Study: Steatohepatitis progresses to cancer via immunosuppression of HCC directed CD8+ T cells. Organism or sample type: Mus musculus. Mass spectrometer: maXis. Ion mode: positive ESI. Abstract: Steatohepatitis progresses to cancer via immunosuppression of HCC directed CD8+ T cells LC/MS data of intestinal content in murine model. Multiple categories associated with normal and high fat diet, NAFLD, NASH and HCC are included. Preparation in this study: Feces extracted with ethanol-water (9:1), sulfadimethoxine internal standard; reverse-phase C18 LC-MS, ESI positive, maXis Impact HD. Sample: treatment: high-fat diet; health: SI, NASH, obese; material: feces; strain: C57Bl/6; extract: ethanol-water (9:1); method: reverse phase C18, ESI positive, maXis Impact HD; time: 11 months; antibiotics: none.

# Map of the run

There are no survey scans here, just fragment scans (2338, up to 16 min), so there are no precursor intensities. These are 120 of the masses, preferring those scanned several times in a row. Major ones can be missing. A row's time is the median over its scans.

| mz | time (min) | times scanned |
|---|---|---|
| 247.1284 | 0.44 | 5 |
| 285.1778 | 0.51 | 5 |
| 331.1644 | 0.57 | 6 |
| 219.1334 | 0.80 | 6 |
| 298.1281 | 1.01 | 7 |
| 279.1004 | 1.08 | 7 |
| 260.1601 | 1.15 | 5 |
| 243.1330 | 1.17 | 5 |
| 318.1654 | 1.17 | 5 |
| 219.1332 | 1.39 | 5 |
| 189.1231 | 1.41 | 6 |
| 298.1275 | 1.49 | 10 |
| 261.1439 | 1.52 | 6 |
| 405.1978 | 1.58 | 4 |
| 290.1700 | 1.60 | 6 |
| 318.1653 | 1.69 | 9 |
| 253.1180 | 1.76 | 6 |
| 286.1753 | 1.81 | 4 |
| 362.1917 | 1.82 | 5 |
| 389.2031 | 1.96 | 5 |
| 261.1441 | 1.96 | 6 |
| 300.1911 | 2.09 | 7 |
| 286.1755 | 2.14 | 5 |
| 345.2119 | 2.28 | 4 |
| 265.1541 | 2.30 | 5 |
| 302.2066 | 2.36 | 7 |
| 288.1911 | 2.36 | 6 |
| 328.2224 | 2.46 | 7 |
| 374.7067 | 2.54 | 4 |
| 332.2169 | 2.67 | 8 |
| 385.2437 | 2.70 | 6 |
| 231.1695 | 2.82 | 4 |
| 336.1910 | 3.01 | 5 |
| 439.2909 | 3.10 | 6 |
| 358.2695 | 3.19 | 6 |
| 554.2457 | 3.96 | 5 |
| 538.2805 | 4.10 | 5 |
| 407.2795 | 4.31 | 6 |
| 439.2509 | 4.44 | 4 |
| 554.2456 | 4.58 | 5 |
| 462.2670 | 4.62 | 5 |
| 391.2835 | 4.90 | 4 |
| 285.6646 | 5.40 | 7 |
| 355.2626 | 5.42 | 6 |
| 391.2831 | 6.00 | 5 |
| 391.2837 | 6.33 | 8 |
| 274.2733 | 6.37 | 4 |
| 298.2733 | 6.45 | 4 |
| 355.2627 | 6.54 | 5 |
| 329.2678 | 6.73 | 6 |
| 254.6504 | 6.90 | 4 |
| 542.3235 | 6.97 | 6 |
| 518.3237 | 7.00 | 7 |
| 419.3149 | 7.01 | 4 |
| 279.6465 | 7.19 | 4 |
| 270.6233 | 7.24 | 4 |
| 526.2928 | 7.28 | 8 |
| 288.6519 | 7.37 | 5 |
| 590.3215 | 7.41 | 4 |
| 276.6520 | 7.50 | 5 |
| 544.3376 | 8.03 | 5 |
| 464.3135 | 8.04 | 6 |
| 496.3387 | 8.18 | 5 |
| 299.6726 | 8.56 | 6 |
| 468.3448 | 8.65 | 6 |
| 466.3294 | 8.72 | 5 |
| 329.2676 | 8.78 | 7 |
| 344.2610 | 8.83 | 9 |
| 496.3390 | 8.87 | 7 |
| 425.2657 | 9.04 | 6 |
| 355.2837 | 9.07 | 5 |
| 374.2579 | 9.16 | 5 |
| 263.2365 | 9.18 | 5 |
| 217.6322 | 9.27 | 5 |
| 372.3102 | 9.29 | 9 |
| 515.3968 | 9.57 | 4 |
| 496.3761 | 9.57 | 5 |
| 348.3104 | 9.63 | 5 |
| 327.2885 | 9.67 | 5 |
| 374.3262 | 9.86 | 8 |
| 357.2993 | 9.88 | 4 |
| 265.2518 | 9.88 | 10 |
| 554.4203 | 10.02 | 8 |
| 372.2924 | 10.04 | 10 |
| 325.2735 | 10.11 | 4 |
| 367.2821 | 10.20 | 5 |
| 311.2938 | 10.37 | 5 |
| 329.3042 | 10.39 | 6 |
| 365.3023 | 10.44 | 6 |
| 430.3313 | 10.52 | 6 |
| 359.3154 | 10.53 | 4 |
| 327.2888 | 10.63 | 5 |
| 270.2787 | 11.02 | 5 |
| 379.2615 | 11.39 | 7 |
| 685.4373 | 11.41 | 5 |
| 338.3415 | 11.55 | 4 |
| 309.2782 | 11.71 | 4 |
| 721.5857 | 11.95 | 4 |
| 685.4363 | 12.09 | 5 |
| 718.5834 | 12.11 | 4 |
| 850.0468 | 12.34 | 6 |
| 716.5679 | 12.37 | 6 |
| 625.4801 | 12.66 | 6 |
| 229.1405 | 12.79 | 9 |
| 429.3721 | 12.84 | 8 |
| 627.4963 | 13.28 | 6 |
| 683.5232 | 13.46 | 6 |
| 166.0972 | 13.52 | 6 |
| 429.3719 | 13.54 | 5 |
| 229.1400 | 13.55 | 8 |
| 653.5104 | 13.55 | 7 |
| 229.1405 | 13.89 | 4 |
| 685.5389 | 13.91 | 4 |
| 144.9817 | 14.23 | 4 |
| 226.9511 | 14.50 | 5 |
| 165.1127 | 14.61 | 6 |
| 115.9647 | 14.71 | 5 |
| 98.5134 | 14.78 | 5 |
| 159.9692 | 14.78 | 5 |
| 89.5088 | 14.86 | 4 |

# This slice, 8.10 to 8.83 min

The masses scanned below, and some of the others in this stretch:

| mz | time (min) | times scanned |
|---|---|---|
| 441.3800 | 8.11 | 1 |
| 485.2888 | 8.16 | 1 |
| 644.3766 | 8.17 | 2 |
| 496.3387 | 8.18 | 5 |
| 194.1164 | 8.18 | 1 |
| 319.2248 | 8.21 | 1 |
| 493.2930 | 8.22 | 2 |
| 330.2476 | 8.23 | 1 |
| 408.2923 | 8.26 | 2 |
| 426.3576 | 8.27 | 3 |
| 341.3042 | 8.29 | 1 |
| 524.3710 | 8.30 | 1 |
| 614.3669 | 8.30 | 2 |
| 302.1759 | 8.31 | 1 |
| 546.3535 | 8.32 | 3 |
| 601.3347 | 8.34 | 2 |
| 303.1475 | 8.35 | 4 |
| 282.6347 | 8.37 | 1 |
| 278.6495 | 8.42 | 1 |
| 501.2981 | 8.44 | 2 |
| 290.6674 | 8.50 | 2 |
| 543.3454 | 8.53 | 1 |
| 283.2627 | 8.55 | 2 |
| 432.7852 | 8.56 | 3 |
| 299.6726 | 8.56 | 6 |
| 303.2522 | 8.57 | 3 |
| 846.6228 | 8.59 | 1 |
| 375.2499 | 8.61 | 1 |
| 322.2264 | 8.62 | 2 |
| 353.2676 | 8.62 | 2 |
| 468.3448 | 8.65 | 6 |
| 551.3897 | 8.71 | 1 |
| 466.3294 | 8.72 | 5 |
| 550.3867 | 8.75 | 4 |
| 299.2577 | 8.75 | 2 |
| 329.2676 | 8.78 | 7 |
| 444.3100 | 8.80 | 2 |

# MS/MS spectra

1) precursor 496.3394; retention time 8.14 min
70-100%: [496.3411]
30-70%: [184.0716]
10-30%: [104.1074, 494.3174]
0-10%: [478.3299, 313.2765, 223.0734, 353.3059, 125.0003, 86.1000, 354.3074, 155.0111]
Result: The ion is C24H51NO7P+.

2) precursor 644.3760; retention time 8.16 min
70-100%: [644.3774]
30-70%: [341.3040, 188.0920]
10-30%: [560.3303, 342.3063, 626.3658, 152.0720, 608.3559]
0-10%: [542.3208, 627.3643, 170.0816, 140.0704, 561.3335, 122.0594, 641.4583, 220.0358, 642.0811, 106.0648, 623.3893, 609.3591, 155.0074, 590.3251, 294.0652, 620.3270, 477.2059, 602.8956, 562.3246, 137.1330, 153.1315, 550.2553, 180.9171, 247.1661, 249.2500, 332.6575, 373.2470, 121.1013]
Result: C29H59NO12P+; most likely C29H58NO12P as [M+H]+. No structure assigned. (p = 0.90).
Assigned peaks: 106.0648: C7H8N+ | 121.1013: C9H13+ | 122.0594: C7H8NO+ | 137.1330: C10H17+ | 140.0704: C7H10NO2+ | 170.0816: C8H12NO3+ | 188.0920: C8H14NO4+ | 341.3040: C21H41O3+ | 608.3559: C29H55NO10P+ loss of 2 H2O | 626.3658: C29H57NO11P+ loss of H2O | 644.3774: precursor
Chance of each structure for C29H58NO12P [M+H]+: CCCCCCCCCCCCCCCCCC(=O)OCC(O)COP(=O)(O)OCCNCC1(O)OCC(O)C(O)C1O: 32% | CCCCCCCCCCCCCCCCCC(=O)OC(CO)COP(=O)(O)OCCNCC1(O)OCC(O)C(O)C1O: 17% | not listed: 51%

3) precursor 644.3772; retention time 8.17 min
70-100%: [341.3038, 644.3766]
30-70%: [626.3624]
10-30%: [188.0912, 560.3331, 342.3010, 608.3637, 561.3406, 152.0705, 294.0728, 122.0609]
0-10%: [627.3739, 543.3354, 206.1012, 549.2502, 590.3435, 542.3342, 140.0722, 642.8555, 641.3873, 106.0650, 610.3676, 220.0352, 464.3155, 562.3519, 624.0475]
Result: C29H59NO12P+; most likely C29H58NO12P as [M+H]+. No structure assigned. (p = 0.86).
Assigned peaks: 106.0650: C7H8N+ | 122.0609: C7H8NO+ | 152.0705: C8H10NO2+ | 188.0912: C8H14NO4+ | 294.0728: C10H17NO7P+ | 341.3038: C21H41O3+ | 342.3010: C20H40NO3+ | 464.3155: C23H47NO6P+ | 542.3342: C28H48NO9+ | 561.3406: C25H54O11P+ loss of C4H5NO | 562.3519: C28H53NO8P+ | 644.3766: precursor
Chance of each structure for C29H58NO12P [M+H]+: CCCCCCCCCCCCCCCCCC(=O)OCC(O)COP(=O)(O)OCCNCC1(O)OCC(O)C(O)C1O: 31% | CCCCCCCCCCCCCCCCCC(=O)OC(CO)COP(=O)(O)OCCNCC1(O)OCC(O)C(O)C1O: 17% | not listed: 52%

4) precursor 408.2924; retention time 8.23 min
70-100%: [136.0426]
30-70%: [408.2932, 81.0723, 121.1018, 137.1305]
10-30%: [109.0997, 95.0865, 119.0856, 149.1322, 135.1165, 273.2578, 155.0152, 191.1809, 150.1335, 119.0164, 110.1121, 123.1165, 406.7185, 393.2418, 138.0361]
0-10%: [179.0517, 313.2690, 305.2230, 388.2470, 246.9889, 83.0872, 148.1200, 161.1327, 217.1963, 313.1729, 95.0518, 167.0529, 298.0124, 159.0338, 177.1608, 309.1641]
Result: Tentative composition C24H42NO2S+. (p = 0.53).
Assigned peaks: 95.0865: C7H11+ | 119.0164: C4H7O2S+ | 119.0856: C9H11+ | 121.1018: C9H13+ | 123.1165: C9H15+ | 135.1165: C10H15+ | 136.0426: C4H10NO2S+ | 149.1322: C11H17+ | 161.1327: C12H17+ | 167.0529: C9H11OS+ | 179.0517: C10H11OS+ | 273.2578: C20H33+ | 408.2932: precursor

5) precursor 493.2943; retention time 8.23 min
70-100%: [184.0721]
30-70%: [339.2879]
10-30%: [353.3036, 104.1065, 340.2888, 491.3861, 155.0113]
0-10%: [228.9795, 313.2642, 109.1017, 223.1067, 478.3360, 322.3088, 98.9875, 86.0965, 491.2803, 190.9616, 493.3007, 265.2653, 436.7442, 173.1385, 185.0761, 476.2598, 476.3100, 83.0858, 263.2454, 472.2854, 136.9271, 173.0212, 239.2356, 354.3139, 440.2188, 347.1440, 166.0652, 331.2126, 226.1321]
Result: By mass alone: 109.1017 C8H13+, 104.1065 C5H14NO+, 86.0965 C5H12N+, 83.0858 C6H11+. Possible markers: 104.1065 (choline). Formula: undetermined. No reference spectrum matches.

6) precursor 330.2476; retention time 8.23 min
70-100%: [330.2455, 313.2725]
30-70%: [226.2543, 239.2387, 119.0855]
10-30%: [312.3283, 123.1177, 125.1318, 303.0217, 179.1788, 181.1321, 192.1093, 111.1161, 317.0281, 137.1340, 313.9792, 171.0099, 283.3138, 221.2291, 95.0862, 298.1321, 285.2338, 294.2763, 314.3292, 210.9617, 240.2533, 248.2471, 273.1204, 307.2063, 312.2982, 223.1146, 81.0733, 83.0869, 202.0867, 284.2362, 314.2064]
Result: By mass alone: 119.0855 C9H11+, 95.0862 C7H11+. Formula: undetermined. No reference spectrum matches.

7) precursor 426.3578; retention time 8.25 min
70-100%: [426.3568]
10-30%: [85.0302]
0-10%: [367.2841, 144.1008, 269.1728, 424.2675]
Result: The ion is C25H48NO4+. A better scan would help confirm this.

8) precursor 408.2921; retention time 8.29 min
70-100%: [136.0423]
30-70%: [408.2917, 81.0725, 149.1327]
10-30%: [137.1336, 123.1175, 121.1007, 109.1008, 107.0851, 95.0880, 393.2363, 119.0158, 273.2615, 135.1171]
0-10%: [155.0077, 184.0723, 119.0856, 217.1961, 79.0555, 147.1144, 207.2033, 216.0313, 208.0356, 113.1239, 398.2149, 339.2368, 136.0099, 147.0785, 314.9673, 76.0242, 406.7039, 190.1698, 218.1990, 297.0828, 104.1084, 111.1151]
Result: C24H42NO2S+; most likely C24H41NO2S as [M+H]+. No structure assigned. (p = 0.90).
Assigned peaks: 107.0851: C8H11+ | 109.1008: C8H13+ | 119.0158: C4H7O2S+ | 119.0856: C9H11+ | 121.1007: C9H13+ | 123.1175: C9H15+ | 135.1171: C10H15+ | 136.0423: C4H10NO2S+ | 149.1327: C11H17+ | 217.1961: C16H25+ | 273.2615: C17H37S+ | 339.2368: C20H35O2S+ loss of C4H7N | 408.2917: precursor
Chance of each structure for C24H41NO2S [M+H]+: COC(=O)C(N)CSCC=C(C)CCC=C(C)CCC=C(C)CCC=C(C)C: 32% | COC(=O)C(CS)NCC=C(C)CCC=C(C)CCC=C(C)CCC=C(C)C: 5% | COC(=O)C(N)CSC(C=C(C)CCC=C(C)C)CC=C(C)CCC=C(C)C: 3% | not listed: 60%

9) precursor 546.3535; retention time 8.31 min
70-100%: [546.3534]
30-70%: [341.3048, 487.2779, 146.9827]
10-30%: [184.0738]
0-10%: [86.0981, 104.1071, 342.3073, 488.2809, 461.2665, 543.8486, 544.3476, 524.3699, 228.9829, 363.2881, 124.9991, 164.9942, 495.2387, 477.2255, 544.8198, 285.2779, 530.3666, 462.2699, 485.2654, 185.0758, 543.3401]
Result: Tentatively the lipid LPC 18:0 (C26H54NO7P, [M+Na]+). (p = 0.51).
Assigned peaks: 104.1071: C5H14NO+ | 146.9827: C2H5NaO4P+ | 285.2779: C18H37O2+ | 341.3048: C21H41O3+ | 487.2779: C23H45NaO7P+ loss of C3H9N | 546.3534: precursor

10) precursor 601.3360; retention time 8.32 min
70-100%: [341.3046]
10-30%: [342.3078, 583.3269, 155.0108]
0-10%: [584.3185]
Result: Likely the lipid LPI 18:0 (C27H53O12P, [M+H]+). (p = 0.78).
Assigned peaks: 155.0108: C3H8O5P+ | 341.3046: C21H41O3+ | 583.3269: C27H52O11P+ loss of H2O

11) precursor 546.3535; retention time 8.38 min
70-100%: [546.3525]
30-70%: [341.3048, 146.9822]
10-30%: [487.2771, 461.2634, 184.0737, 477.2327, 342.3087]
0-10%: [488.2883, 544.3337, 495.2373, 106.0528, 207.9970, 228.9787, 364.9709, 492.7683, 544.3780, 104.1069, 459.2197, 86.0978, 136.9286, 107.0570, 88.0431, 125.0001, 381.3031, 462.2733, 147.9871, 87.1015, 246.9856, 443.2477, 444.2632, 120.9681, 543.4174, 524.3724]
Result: Tentatively the lipid LPC 18:0 (C26H54NO7P, [M+Na]+). A better scan would help confirm this. (p = 0.55).
Assigned peaks: 104.1069: C5H14NO+ | 120.9681: C2H2O4P+ | 146.9822: C2H5NaO4P+ | 341.3048: C21H41O3+ | 461.2634: C21H43NaO7P+ loss of C5H11N | 546.3525: precursor

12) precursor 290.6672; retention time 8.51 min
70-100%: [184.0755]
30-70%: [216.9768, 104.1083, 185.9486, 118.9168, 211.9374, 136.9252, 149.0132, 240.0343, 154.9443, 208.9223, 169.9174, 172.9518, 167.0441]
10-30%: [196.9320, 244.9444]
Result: Reads as inorganic or metal-containing ion. (p = 0.65)

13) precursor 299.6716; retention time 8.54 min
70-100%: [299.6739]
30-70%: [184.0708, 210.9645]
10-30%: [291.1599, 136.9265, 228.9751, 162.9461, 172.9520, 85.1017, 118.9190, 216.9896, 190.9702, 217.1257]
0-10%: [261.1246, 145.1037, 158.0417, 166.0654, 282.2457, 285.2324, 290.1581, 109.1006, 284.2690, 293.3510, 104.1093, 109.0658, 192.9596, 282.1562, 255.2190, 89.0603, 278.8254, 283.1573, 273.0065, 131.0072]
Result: By mass alone: 89.0603 C4H9O2+, 85.1017 C6H13+. Formula: undetermined. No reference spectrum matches.

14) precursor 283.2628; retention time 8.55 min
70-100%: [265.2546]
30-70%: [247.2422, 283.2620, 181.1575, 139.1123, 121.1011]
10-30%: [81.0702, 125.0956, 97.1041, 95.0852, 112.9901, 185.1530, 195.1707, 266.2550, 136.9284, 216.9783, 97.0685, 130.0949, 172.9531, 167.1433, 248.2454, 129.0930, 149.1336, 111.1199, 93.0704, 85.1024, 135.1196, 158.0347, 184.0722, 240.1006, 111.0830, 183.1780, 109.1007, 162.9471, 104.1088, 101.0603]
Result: The ion is C18H35O2+.

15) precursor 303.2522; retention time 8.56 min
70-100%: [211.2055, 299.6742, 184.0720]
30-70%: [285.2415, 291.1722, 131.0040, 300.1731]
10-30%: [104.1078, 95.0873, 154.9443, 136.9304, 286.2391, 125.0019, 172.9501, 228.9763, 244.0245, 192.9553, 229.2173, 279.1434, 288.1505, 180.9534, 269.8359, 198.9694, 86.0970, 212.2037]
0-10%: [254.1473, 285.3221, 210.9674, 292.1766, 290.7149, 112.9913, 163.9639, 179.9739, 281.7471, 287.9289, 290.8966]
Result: Losses from the precursor: H2O to 285.2415. By mass alone: 86.0970 C5H12N+. Formula: undetermined. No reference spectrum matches.

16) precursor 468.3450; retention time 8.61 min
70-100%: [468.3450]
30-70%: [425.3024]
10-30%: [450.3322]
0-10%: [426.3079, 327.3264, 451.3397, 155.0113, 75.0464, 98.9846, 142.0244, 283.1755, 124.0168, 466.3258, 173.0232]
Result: The ion is C23H51NO6P+. A better scan would help confirm this. (p = 0.98).
Assigned peaks: 98.9846: H4O4P+ | 124.0168: C2H7NO3P+ | 155.0113: C3H8O5P+ | 327.3264: C21H43O2+ | 425.3024: C21H46O6P+ loss of C2H5N | 468.3450: precursor

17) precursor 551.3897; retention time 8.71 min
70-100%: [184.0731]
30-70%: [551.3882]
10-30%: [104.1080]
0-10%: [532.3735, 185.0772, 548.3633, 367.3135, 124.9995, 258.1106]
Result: Likely the lipid LPC 20:1 (C28H56NO7P, [M+H]+). What was isolated is the M+1 isotope of that ion. (p = 0.70)

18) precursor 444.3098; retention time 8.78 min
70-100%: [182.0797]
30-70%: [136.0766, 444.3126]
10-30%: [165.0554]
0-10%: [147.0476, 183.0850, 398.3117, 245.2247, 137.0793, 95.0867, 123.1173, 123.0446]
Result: The ion is C27H42NO4+. A better scan would help confirm this.

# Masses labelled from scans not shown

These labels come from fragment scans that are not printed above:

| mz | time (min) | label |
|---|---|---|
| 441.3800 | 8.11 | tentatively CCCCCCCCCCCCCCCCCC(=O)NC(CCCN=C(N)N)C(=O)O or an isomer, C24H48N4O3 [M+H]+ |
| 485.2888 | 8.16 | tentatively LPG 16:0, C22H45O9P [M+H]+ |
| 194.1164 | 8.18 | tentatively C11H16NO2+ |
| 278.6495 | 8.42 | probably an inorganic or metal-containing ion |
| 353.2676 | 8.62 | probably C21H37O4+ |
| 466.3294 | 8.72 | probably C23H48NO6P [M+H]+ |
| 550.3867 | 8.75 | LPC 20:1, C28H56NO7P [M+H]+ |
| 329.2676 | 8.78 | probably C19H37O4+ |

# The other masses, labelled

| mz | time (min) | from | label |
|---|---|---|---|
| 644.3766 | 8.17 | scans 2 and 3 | probably C29H58NO12P [M+H]+ |
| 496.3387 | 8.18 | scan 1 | probably C24H51NO7P+ |
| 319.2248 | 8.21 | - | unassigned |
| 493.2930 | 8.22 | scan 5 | unassigned |
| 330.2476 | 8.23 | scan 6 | unassigned |
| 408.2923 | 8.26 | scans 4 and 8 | probably C24H41NO2S [M+H]+ |
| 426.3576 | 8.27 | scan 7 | probably C25H48NO4+ |
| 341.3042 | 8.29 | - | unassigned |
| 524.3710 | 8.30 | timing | probably [M+H]+ of the molecule that gives 546.3535 (tentatively LPC 18:0) |
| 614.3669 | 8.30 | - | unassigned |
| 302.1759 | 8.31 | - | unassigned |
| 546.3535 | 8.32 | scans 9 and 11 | tentatively LPC 18:0, C26H54NO7P [M+Na]+ |
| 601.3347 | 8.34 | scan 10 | likely LPI 18:0, C27H53O12P [M+H]+ |
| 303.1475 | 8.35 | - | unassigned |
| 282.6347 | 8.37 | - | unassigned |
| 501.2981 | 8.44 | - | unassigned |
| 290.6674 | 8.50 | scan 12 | probably an inorganic or metal-containing ion |
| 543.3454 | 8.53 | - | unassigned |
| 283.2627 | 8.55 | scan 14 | probably C18H35O2+ |
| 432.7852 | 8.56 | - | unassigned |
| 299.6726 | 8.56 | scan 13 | unassigned |
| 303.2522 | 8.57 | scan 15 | unassigned |
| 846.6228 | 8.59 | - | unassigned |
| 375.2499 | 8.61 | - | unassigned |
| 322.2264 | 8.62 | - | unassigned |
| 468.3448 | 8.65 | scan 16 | probably C23H51NO6P+ |
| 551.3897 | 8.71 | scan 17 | perhaps an isotope peak of C28H57NO7P+ |
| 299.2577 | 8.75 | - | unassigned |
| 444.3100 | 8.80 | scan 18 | probably C27H42NO4+ |

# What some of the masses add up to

- At 8.32 min, 2 masses probably come from one molecule, tentatively LPC 18:0 (C26H54NO7P): 546.3535 [M+Na]+ and 524.3710 [M+H]+.